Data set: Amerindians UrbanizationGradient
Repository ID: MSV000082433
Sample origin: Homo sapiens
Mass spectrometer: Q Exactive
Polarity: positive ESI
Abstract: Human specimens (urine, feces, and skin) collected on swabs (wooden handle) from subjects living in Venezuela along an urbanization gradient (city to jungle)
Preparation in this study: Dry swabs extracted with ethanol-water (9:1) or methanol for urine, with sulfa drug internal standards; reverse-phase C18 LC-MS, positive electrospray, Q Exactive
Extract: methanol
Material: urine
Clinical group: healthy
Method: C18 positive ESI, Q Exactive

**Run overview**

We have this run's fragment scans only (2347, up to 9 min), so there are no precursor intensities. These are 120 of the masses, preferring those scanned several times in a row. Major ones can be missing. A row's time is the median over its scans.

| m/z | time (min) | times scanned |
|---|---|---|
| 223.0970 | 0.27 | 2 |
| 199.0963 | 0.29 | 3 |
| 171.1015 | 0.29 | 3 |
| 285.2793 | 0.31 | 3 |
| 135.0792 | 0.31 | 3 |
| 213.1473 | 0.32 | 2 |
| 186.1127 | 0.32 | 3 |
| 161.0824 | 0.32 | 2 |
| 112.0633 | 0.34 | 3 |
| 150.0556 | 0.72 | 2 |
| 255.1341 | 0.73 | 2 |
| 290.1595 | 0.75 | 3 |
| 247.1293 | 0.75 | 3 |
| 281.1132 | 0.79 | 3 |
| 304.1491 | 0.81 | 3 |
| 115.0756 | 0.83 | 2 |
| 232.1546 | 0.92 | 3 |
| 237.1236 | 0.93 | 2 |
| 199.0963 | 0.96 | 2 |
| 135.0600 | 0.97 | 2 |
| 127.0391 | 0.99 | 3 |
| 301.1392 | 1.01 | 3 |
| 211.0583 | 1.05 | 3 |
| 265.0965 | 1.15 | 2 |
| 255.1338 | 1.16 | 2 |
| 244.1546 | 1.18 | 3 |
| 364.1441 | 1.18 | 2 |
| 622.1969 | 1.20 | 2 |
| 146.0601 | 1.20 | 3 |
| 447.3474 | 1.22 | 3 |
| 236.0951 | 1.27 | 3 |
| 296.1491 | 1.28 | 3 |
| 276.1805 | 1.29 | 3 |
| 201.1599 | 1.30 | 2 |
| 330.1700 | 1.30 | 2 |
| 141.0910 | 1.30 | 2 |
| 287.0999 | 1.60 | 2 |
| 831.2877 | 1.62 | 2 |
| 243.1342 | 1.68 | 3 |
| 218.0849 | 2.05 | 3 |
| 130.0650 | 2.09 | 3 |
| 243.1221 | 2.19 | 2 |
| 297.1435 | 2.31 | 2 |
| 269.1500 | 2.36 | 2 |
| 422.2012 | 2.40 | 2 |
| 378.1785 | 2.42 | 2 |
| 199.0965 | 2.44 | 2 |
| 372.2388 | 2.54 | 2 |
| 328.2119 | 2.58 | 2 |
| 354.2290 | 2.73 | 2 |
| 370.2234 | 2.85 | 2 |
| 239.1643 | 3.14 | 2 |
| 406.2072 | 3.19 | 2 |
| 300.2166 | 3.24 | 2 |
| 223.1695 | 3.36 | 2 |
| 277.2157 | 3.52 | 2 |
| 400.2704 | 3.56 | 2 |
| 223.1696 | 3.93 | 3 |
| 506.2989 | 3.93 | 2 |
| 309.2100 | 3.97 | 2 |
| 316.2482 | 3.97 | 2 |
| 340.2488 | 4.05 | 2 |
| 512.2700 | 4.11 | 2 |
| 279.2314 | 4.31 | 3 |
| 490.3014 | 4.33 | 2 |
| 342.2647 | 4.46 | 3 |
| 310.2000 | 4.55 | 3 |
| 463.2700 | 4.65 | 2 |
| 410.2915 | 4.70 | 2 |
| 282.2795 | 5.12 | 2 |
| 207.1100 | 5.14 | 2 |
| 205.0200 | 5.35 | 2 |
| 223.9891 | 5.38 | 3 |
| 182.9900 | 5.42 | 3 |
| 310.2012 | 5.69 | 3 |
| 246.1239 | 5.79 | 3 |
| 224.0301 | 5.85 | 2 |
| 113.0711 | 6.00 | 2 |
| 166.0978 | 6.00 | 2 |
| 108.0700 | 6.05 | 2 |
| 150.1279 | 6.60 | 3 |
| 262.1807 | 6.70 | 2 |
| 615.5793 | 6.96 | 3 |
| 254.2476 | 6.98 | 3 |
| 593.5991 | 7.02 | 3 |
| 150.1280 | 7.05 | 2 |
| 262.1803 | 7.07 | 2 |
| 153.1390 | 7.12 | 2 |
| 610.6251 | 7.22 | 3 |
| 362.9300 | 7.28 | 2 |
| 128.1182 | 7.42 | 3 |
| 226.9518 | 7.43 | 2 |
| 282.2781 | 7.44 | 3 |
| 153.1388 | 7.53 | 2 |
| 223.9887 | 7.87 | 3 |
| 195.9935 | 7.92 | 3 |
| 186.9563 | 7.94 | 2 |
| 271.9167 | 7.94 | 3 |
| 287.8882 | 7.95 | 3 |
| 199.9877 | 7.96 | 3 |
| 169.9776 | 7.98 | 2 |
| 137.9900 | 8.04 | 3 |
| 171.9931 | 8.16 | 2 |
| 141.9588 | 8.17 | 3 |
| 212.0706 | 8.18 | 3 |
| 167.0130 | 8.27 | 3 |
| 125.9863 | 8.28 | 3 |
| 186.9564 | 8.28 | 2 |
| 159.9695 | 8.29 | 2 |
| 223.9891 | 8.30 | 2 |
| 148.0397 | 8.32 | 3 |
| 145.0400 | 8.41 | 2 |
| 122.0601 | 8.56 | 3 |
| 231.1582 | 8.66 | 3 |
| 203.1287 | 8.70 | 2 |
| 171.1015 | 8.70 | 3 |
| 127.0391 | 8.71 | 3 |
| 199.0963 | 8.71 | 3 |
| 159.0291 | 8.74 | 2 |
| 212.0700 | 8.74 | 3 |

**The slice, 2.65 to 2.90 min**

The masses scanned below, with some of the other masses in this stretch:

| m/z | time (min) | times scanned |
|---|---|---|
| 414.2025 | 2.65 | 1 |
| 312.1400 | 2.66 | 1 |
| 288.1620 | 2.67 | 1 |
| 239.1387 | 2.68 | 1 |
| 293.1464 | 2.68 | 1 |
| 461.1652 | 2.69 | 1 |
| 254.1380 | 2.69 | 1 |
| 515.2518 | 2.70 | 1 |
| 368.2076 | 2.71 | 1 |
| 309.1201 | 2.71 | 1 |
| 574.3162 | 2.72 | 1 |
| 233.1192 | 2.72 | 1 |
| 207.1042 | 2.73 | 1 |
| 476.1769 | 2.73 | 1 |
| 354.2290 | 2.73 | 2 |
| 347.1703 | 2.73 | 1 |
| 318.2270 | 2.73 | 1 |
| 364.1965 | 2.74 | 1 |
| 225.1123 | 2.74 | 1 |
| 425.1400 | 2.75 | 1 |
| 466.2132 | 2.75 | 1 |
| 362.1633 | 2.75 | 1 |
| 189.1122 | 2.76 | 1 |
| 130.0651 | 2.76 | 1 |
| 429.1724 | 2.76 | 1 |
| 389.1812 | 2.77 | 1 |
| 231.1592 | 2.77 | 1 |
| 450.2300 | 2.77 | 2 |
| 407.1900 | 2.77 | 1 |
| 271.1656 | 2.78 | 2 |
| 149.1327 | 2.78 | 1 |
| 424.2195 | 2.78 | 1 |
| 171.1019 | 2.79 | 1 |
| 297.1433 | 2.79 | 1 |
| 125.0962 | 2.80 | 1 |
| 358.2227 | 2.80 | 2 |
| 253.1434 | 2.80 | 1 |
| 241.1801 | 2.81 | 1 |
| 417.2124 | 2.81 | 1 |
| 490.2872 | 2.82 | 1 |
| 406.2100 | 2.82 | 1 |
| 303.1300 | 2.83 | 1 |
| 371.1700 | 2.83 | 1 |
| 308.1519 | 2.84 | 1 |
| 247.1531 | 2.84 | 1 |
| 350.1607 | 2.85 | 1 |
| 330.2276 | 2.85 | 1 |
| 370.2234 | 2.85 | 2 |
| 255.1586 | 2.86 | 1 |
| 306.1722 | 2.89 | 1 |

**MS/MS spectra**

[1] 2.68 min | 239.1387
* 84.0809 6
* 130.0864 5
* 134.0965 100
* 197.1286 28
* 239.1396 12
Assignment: Likely formula C12H18N2O3 ([M+H]+, ion C12H19N2O3+). Confidence 0.98.
Peak formulas, by exact mass: 84.0809 C5H10N+; 130.0864 C6H12NO2+; 134.0965 C9H12N+; 197.1286 C10H17N2O2+; 239.1396 C12H19N2O3+ (precursor)
Candidates for C12H18N2O3 [M+H]+, with the chance of each: CC(=O)NC(CCCCn1cccc1)C(=O)O (in silico): 0.13; CC(=O)c1cccn1CCCCC(N)C(=O)O (in silico): 0.06; not listed: 0.81

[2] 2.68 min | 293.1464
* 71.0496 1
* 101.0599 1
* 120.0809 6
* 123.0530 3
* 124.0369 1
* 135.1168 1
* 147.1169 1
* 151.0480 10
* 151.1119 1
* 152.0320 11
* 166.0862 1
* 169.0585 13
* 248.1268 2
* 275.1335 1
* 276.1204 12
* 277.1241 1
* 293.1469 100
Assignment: Tentatively the lipid FA 8:1 amide of glutamine (C13H22N2O4, [M+Na]+). Confidence 0.56.
Peak formulas, by exact mass: 71.0496 C4H7O+; 101.0599 C5H9O2+; 120.0809 C8H10N+; 123.0530 C4H8N2NaO+; 124.0369 C4H7NNaO2+; 135.1168 C10H15+; 147.1169 C11H15+; 151.0480 C5H8N2NaO2+; 151.1119 C10H15O+; 152.0320 C5H7NNaO3+; 166.0862 C9H12NO2+; 169.0585 C5H10N2NaO3+; 248.1268 C12H19NNaO3+; 276.1204 C13H19NNaO4+; 293.1469 C13H22N2NaO4+ (precursor)

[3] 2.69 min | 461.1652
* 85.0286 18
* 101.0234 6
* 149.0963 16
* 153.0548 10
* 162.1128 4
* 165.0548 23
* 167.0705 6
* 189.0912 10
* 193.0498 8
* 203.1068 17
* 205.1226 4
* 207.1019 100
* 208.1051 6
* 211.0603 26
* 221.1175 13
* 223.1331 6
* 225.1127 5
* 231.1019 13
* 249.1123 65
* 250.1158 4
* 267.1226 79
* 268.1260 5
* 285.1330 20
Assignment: Likely formula C20H28O12 ([M+H]+, ion C20H29O12+). Confidence 0.95.
Peak formulas, by exact mass: 85.0286 C4H5O2+; 101.0234 C4H5O3+; 149.0963 C10H13O+; 153.0548 C8H9O3+; 165.0548 C9H9O3+; 167.0705 C9H11O3+; 189.0912 C12H13O2+; 193.0498 C10H9O4+; 203.1068 C13H15O2+; 205.1226 C13H17O2+; 207.1019 C12H15O3+; 211.0603 C10H11O5+; 221.1175 C13H17O3+; 223.1331 C13H19O3+; 225.1127 C12H17O4+; 231.1019 C14H15O3+; 249.1123 C14H17O4+; 267.1226 C14H19O5+; 285.1330 C14H21O6+

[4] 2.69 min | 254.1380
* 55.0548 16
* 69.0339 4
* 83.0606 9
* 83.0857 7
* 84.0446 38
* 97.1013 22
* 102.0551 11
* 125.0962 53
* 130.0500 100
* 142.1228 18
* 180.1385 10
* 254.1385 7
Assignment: The ion is C13H20NO4+. Confidence 0.99.
Peak formulas, by exact mass: 55.0548 C4H7+; 69.0339 C4H5O+; 83.0857 C6H11+; 84.0446 C4H6NO+; 97.1013 C7H13+; 102.0551 C4H8NO2+; 125.0962 C8H13O+; 130.0500 C5H8NO3+; 142.1228 C8H16NO+; 180.1385 C11H18NO+; 254.1385 C13H20NO4+ (precursor)

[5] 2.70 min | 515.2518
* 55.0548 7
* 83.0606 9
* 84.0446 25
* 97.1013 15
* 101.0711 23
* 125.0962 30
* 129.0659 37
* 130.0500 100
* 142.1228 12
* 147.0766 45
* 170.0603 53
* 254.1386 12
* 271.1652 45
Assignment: Tentative composition C26H35N4O7+. Confidence 0.81.
Peak formulas, by exact mass: 55.0548 C4H7+; 83.0606 C4H7N2+; 84.0446 C4H6NO+; 97.1013 C7H13+; 101.0711 C4H9N2O+; 125.0962 C8H13O+; 129.0659 C5H9N2O2+; 130.0500 C5H8NO3+; 142.1228 C8H16NO+; 147.0766 C5H11N2O3+; 170.0603 C11H8NO+; 254.1386 C13H20NO4+; 271.1652 C13H23N2O4+

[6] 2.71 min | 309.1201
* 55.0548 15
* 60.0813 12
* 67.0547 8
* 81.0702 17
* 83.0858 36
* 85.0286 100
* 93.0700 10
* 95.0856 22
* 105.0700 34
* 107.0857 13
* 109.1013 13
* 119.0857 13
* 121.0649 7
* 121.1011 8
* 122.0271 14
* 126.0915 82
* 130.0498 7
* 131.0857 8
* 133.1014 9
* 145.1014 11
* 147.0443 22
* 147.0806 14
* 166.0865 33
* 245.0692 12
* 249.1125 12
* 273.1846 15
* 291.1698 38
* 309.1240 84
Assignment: Comes out with scan 2, and the two masses fit one molecule, C13H22N2O4, as [M+Na]+ there and [M+K]+ here. Without that clue: By mass alone: 145.1014 C11H13+, 133.1014 C10H13+, 131.0857 C10H11+, 130.0498 C5H8NO3+, 121.1011 C9H13+, 119.0857 C9H11+, 109.1013 C8H13+, 107.0857 C8H11+, 105.0700 C8H9+, 95.0856 C7H11+, 93.0700 C7H9+, 85.0286 C4H5O2+, 83.0858 C6H11+, 81.0702 C6H9+, 67.0547 C5H7+, 60.0813 C3H10N+, 55.0548 C4H7+. No formula scored well. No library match.

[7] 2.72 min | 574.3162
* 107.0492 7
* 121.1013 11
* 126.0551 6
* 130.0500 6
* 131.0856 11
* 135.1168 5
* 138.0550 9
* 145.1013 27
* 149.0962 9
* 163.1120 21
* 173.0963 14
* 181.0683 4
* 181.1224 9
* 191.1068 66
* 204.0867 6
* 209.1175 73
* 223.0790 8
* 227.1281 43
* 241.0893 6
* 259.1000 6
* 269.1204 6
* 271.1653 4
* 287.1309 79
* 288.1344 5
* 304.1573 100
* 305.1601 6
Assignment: By mass alone: 145.1013 C11H13+, 131.0856 C10H11+, 130.0500 C5H8NO3+, 121.1013 C9H13+. Formula candidates: C27H48N3O8S+, score 0.10. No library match.

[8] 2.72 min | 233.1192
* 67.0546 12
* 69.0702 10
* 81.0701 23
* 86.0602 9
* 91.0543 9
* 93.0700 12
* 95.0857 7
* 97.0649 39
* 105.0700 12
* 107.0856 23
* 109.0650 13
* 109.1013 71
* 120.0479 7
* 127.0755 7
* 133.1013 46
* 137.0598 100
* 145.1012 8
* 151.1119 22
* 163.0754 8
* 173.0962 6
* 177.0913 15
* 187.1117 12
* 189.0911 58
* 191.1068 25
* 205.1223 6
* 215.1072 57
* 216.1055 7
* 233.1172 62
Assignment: Likely formula C14H16O3 ([M+H]+, ion C14H17O3+). Confidence 0.75.
Peak formulas, by exact mass: 67.0546 C5H7+; 69.0702 C5H9+; 81.0701 C6H9+; 91.0543 C7H7+; 93.0700 C7H9+; 95.0857 C7H11+; 97.0649 C6H9O+; 105.0700 C8H9+; 107.0856 C8H11+; 109.0650 C7H9O+; 109.1013 C8H13+; 127.0755 C7H11O2+; 133.1013 C10H13+; 137.0598 C8H9O2+; 145.1012 C11H13+; 151.1119 C10H15O+; 163.0754 C10H11O2+; 173.0962 C12H13O+; 177.0913 C11H13O2+; 187.1117 C13H15O+; 189.0911 C12H13O2+; 191.1068 C12H15O2+; 205.1223 C13H17O2+; 215.1072 C14H15O2+; 233.1172 C14H17O3+ (precursor)

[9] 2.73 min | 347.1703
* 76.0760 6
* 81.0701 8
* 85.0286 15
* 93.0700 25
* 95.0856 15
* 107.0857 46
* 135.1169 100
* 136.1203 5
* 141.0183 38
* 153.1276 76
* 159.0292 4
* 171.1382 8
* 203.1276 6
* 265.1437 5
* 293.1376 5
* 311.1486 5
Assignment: Likely formula C16H26O8 ([M+H]+, ion C16H27O8+). Confidence 0.85.
Peak formulas, by exact mass: 81.0701 C6H9+; 85.0286 C4H5O2+; 93.0700 C7H9+; 95.0856 C7H11+; 107.0857 C8H11+; 135.1169 C10H15+; 141.0183 C6H5O4+; 153.1276 C10H17O+; 159.0292 C6H7O5+; 171.1382 C10H19O2+; 203.1276 C10H19O4+; 265.1437 C15H21O4+; 293.1376 C16H21O5+; 311.1486 C16H23O6+

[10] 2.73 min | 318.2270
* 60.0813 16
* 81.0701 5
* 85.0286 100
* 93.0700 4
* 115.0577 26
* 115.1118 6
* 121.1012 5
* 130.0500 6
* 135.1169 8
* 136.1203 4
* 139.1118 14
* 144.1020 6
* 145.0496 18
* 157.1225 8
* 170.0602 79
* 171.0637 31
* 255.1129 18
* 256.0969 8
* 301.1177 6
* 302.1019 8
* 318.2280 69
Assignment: CAR 9:0;O, C16H31NO5, [M+H]+; acylcarnitine by its class-specific fragments.
Peak formulas, by exact mass: 60.0813 C3H10N+; 81.0701 C6H9+; 85.0286 C4H5O2+; 93.0700 C7H9+; 115.1118 C7H15O+; 121.1012 C9H13+; 130.0500 C5H8NO3+; 135.1169 C10H15+; 139.1118 C9H15O+; 144.1020 C7H14NO2+; 145.0496 C6H9O4+; 157.1225 C9H17O2+; 318.2280 C16H32NO5+ (precursor)

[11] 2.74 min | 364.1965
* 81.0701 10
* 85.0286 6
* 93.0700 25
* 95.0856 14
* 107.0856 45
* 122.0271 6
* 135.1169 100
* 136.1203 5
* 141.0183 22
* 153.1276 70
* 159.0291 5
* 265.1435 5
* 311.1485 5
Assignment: Comes out with scan 9, and together they fit one molecule, C16H26O8, as [M+H]+ there and [M+NH4]+ here. So this ion is probably C16H30NO8+.
Peak formulas, by exact mass: 81.0701 C6H9+; 85.0286 C4H5O2+; 93.0700 C7H9+; 95.0856 C7H11+; 107.0856 C8H11+; 135.1169 C10H15+; 141.0183 C6H5O4+; 153.1276 C10H17O+; 159.0291 C6H7O5+

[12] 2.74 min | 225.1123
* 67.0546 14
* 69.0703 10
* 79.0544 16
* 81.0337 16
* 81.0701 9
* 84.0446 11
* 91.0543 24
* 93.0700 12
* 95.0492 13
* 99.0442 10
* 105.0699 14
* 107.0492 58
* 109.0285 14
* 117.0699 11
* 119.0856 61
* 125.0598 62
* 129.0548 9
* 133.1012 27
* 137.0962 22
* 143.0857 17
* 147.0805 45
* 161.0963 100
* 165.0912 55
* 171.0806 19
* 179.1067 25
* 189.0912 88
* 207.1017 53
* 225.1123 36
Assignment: The ion is C12H17O4+. Confidence 1.00.
Peak formulas, by exact mass: 67.0546 C5H7+; 69.0703 C5H9+; 79.0544 C6H7+; 81.0337 C5H5O+; 81.0701 C6H9+; 91.0543 C7H7+; 93.0700 C7H9+; 95.0492 C6H7O+; 99.0442 C5H7O2+; 105.0699 C8H9+; 107.0492 C7H7O+; 109.0285 C6H5O2+; 117.0699 C9H9+; 119.0856 C9H11+; 125.0598 C7H9O2+; 129.0548 C6H9O3+; 133.1012 C10H13+; 137.0962 C9H13O+; 143.0857 C11H11+; 147.0805 C10H11O+; 161.0963 C11H13O+; 165.0912 C10H13O2+; 171.0806 C12H11O+; 179.1067 C11H15O2+; 189.0912 C12H13O2+; 207.1017 C12H15O3+; 225.1123 C12H17O4+ (precursor)

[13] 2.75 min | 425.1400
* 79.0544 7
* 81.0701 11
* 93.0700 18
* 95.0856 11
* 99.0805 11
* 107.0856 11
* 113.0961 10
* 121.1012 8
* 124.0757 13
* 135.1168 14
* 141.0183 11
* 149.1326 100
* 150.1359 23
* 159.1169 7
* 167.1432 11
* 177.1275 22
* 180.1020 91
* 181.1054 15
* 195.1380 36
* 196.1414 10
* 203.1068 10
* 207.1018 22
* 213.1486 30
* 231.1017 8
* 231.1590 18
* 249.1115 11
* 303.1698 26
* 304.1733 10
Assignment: Formula candidates: C15H25N2O12+, score 0.59. If right, neutral C15H24N2O12, [M+H]+. Under C15H25N2O12+: fragment formulas: 249.1115 C14H17O4+, 231.1590 C12H23O4+, 231.1017 C14H15O3+, 213.1486 C12H21O3+, 207.1018 C12H15O3+, 203.1068 C13H15O2+, 195.1380 C12H19O2+, 180.1020 C10H14NO2+, 177.1275 C12H17O+, 167.1432 C11H19O+, 159.1169 C12H15+, 149.1326 C11H17+, 141.0183 C6H5O4+, 135.1168 C10H15+, 124.0757 C7H10NO+, 121.1012 C9H13+, 113.0961 C7H13O+, 107.0856 C8H11+, 99.0805 C6H11O+, 95.0856 C7H11+, 93.0700 C7H9+, 81.0701 C6H9+, 79.0544 C6H7+. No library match.

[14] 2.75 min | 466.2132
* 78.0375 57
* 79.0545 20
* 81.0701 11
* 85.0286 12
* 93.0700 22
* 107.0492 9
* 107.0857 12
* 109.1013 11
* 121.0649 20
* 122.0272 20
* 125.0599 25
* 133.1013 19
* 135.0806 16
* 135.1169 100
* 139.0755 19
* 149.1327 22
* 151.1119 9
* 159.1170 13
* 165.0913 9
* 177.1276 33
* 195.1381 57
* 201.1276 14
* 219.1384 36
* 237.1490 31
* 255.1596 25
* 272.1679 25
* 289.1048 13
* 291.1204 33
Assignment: By mass alone: 159.1170 C12H15+, 149.1327 C11H17+, 135.1169 C10H15+, 133.1013 C10H13+, 109.1013 C8H13+, 107.0857 C8H11+, 93.0700 C7H9+, 85.0286 C4H5O2+, 81.0701 C6H9+, 79.0545 C6H7+. No formula scored well. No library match.

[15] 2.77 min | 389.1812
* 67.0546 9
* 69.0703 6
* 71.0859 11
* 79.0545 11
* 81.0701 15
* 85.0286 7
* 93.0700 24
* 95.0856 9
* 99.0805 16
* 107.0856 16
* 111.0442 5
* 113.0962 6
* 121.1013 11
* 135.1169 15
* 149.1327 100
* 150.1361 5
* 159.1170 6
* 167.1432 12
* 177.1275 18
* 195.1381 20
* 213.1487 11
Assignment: The ion is C18H29O9+. Confidence 0.99.
Peak formulas, by exact mass: 67.0546 C5H7+; 69.0703 C5H9+; 71.0859 C5H11+; 79.0545 C6H7+; 81.0701 C6H9+; 85.0286 C4H5O2+; 93.0700 C7H9+; 95.0856 C7H11+; 99.0805 C6H11O+; 107.0856 C8H11+; 111.0442 C6H7O2+; 113.0962 C7H13O+; 121.1013 C9H13+; 135.1169 C10H15+; 149.1327 C11H17+; 159.1170 C12H15+; 167.1432 C11H19O+; 177.1275 C12H17O+; 195.1381 C12H19O2+; 213.1487 C12H21O3+

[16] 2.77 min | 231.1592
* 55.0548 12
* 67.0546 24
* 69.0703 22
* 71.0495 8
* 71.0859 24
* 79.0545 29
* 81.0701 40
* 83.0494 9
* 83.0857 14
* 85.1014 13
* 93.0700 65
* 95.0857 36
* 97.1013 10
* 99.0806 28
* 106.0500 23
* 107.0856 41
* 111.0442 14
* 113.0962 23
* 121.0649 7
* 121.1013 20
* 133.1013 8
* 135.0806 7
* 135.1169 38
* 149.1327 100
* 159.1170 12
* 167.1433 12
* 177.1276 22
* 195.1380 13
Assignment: The ion is C12H23O4+. Confidence 1.00.
Peak formulas, by exact mass: 55.0548 C4H7+; 67.0546 C5H7+; 69.0703 C5H9+; 71.0495 C4H7O+; 71.0859 C5H11+; 79.0545 C6H7+; 81.0701 C6H9+; 83.0494 C5H7O+; 83.0857 C6H11+; 85.1014 C6H13+; 93.0700 C7H9+; 95.0857 C7H11+; 97.1013 C7H13+; 99.0806 C6H11O+; 107.0856 C8H11+; 111.0442 C6H7O2+; 113.0962 C7H13O+; 121.0649 C8H9O+; 121.1013 C9H13+; 133.1013 C10H13+; 135.0806 C9H11O+; 135.1169 C10H15+; 149.1327 C11H17+; 159.1170 C12H15+; 167.1433 C11H19O+; 177.1276 C12H17O+; 195.1380 C12H19O2+

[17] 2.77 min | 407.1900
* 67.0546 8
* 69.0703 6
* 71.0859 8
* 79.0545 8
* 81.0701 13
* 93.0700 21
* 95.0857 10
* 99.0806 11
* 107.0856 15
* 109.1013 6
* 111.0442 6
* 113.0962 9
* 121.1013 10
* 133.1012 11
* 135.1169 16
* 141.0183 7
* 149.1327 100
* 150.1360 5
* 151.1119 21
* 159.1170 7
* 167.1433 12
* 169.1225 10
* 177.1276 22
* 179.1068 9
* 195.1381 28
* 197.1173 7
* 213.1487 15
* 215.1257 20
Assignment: Likely formula C18H30O10 ([M+H]+, ion C18H31O10+). Confidence 0.96.
Peak formulas, by exact mass: 67.0546 C5H7+; 69.0703 C5H9+; 71.0859 C5H11+; 79.0545 C6H7+; 81.0701 C6H9+; 93.0700 C7H9+; 95.0857 C7H11+; 99.0806 C6H11O+; 107.0856 C8H11+; 109.1013 C8H13+; 111.0442 C6H7O2+; 113.0962 C7H13O+; 121.1013 C9H13+; 133.1012 C10H13+; 135.1169 C10H15+; 141.0183 C6H5O4+; 149.1327 C11H17+; 151.1119 C10H15O+; 159.1170 C12H15+; 167.1433 C11H19O+; 169.1225 C10H17O2+; 177.1276 C12H17O+; 179.1068 C11H15O2+; 195.1381 C12H19O2+; 197.1173 C11H17O3+; 213.1487 C12H21O3+

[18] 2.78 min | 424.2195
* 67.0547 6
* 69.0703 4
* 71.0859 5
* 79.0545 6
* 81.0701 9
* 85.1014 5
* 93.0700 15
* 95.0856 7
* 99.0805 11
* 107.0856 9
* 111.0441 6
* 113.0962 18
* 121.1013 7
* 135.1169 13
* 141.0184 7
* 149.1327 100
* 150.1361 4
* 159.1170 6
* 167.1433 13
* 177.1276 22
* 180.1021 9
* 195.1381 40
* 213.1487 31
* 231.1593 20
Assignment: Likely formula C18H30O10 ([M+NH4]+, ion C18H34NO10+). Confidence 1.00.
Peak formulas, by exact mass: 67.0547 C5H7+; 69.0703 C5H9+; 71.0859 C5H11+; 79.0545 C6H7+; 81.0701 C6H9+; 85.1014 C6H13+; 93.0700 C7H9+; 95.0856 C7H11+; 99.0805 C6H11O+; 107.0856 C8H11+; 111.0441 C6H7O2+; 113.0962 C7H13O+; 121.1013 C9H13+; 135.1169 C10H15+; 141.0184 C6H5O4+; 149.1327 C11H17+; 159.1170 C12H15+; 167.1433 C11H19O+; 177.1276 C12H17O+; 180.1021 C10H14NO2+; 195.1381 C12H19O2+; 213.1487 C12H21O3+; 231.1593 C12H23O4+

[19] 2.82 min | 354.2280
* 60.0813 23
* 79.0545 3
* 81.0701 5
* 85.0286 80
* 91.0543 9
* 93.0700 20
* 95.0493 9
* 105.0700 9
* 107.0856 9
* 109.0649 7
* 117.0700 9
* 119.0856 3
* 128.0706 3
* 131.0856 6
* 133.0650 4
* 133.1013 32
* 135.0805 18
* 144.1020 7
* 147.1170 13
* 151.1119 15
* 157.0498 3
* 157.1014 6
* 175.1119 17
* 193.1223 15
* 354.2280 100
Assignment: Fragments are those of a acylcarnitine. Mass fits CAR 12:3;O, C19H31NO5, as [M+H]+.
Peak formulas, by exact mass: 60.0813 C3H10N+; 79.0545 C6H7+; 81.0701 C6H9+; 85.0286 C4H5O2+; 91.0543 C7H7+; 93.0700 C7H9+; 95.0493 C6H7O+; 105.0700 C8H9+; 107.0856 C8H11+; 109.0649 C7H9O+; 117.0700 C9H9+; 119.0856 C9H11+; 128.0706 C6H10NO2+; 131.0856 C10H11+; 133.0650 C9H9O+; 133.1013 C10H13+; 135.0805 C9H11O+; 144.1020 C7H14NO2+; 147.1170 C11H15+; 151.1119 C10H15O+; 157.0498 C7H9O4+; 157.1014 C12H13+; 175.1119 C12H15O+; 193.1223 C12H17O2+; 354.2280 C19H32NO5+ (precursor)

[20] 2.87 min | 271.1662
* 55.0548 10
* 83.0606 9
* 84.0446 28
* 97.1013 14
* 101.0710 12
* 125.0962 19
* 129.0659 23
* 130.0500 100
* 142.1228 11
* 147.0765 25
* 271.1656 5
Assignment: Likely formula C13H22N2O4 ([M+H]+, ion C13H23N2O4+). Confidence 0.91. Likely class: Carboxylic acids and derivatives.
Peak formulas, by exact mass: 55.0548 C4H7+; 83.0606 C4H7N2+; 84.0446 C4H6NO+; 97.1013 C7H13+; 101.0710 C4H9N2O+; 125.0962 C8H13O+; 129.0659 C5H9N2O2+; 130.0500 C5H8NO3+; 142.1228 C8H16NO+; 147.0765 C5H11N2O3+; 271.1656 C13H23N2O4+ (precursor)

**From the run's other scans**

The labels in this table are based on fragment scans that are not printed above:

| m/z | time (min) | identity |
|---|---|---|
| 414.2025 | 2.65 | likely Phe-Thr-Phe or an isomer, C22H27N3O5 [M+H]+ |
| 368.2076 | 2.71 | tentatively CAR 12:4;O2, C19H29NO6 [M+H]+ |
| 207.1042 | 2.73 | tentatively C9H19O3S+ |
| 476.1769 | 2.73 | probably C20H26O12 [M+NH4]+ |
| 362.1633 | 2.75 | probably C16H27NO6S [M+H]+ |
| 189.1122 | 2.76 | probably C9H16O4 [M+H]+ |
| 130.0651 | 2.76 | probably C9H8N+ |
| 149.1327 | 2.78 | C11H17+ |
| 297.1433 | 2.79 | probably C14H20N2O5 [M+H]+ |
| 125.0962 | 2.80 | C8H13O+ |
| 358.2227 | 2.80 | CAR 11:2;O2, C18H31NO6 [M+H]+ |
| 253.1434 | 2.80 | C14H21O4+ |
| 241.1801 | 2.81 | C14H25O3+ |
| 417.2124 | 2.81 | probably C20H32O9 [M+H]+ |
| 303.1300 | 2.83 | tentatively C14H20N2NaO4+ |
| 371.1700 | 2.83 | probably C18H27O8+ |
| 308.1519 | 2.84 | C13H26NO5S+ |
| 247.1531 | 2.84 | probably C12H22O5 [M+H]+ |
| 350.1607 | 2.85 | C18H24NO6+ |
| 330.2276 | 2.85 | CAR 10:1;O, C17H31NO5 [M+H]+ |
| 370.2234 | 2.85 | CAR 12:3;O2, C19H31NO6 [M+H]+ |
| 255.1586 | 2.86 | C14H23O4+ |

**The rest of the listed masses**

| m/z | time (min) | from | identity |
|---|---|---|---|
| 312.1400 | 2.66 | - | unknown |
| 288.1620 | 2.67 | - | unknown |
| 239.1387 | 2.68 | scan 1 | probably C12H18N2O3 [M+H]+ |
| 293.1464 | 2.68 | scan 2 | tentatively FA 8:1 amide of glutamine, C13H22N2O4 [M+Na]+ |
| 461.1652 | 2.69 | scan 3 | probably C20H28O12 [M+H]+ |
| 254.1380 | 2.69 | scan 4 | C13H20NO4+ |
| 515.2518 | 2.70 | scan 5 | tentatively C26H35N4O7+ |
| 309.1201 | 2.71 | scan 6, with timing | probably [M+K]+ of the molecule that gives 293.1464 (tentatively FA 8:1 amide of glutamine) |
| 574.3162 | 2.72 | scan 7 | unknown |
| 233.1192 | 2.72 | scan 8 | probably C14H16O3 [M+H]+ |
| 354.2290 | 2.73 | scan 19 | CAR 12:3;O, C19H31NO5 [M+H]+ |
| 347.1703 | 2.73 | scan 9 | probably C16H26O8 [M+H]+ |
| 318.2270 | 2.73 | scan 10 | CAR 9:0;O, C16H31NO5 [M+H]+ |
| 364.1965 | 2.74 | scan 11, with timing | probably [M+NH4]+ of the molecule that gives 347.1703 (C16H26O8) |
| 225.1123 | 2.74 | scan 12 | C12H17O4+ |
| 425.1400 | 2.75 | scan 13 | unknown |
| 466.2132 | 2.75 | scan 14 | unknown |
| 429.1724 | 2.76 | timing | probably [M+Na]+ of the molecule that gives 407.1900 (C18H30O10) |
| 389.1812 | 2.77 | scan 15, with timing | probably [M+H-H2O]+ of the molecule that gives 424.2195 (C18H30O10) |
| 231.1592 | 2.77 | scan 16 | C12H23O4+ |
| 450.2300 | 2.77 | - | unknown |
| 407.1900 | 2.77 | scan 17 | probably C18H30O10 [M+H]+ |
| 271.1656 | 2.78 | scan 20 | probably C13H22N2O4 [M+H]+ |
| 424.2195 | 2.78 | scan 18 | probably C18H30O10 [M+NH4]+ |
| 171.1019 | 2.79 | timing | probably [M+H-H2O]+ of the molecule that gives 189.1122 (C9H16O4) |
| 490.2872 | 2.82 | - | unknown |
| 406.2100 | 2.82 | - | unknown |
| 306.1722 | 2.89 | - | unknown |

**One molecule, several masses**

- At 2.68 min, 2 masses probably come from one molecule, tentatively FA 8:1 amide of glutamine (C13H22N2O4): 293.1464 [M+Na]+ and 309.1201 [M+K]+.
- At 2.73 min, 2 masses probably come from one molecule, C16H26O8: 347.1703 [M+H]+ and 364.1965 [M+NH4]+.
- At 2.76 min, 2 masses probably come from one molecule, C9H16O4: 189.1122 [M+H]+ and 171.1019 [M+H-H2O]+.
- At 2.77 min, 2 masses probably come from one molecule, C18H30O10: 407.1900 [M+H]+ and 429.1724 [M+Na]+.
- At 2.78 min, 2 masses probably come from one molecule, C18H30O10: 424.2195 [M+NH4]+ and 389.1812 [M+H-H2O]+.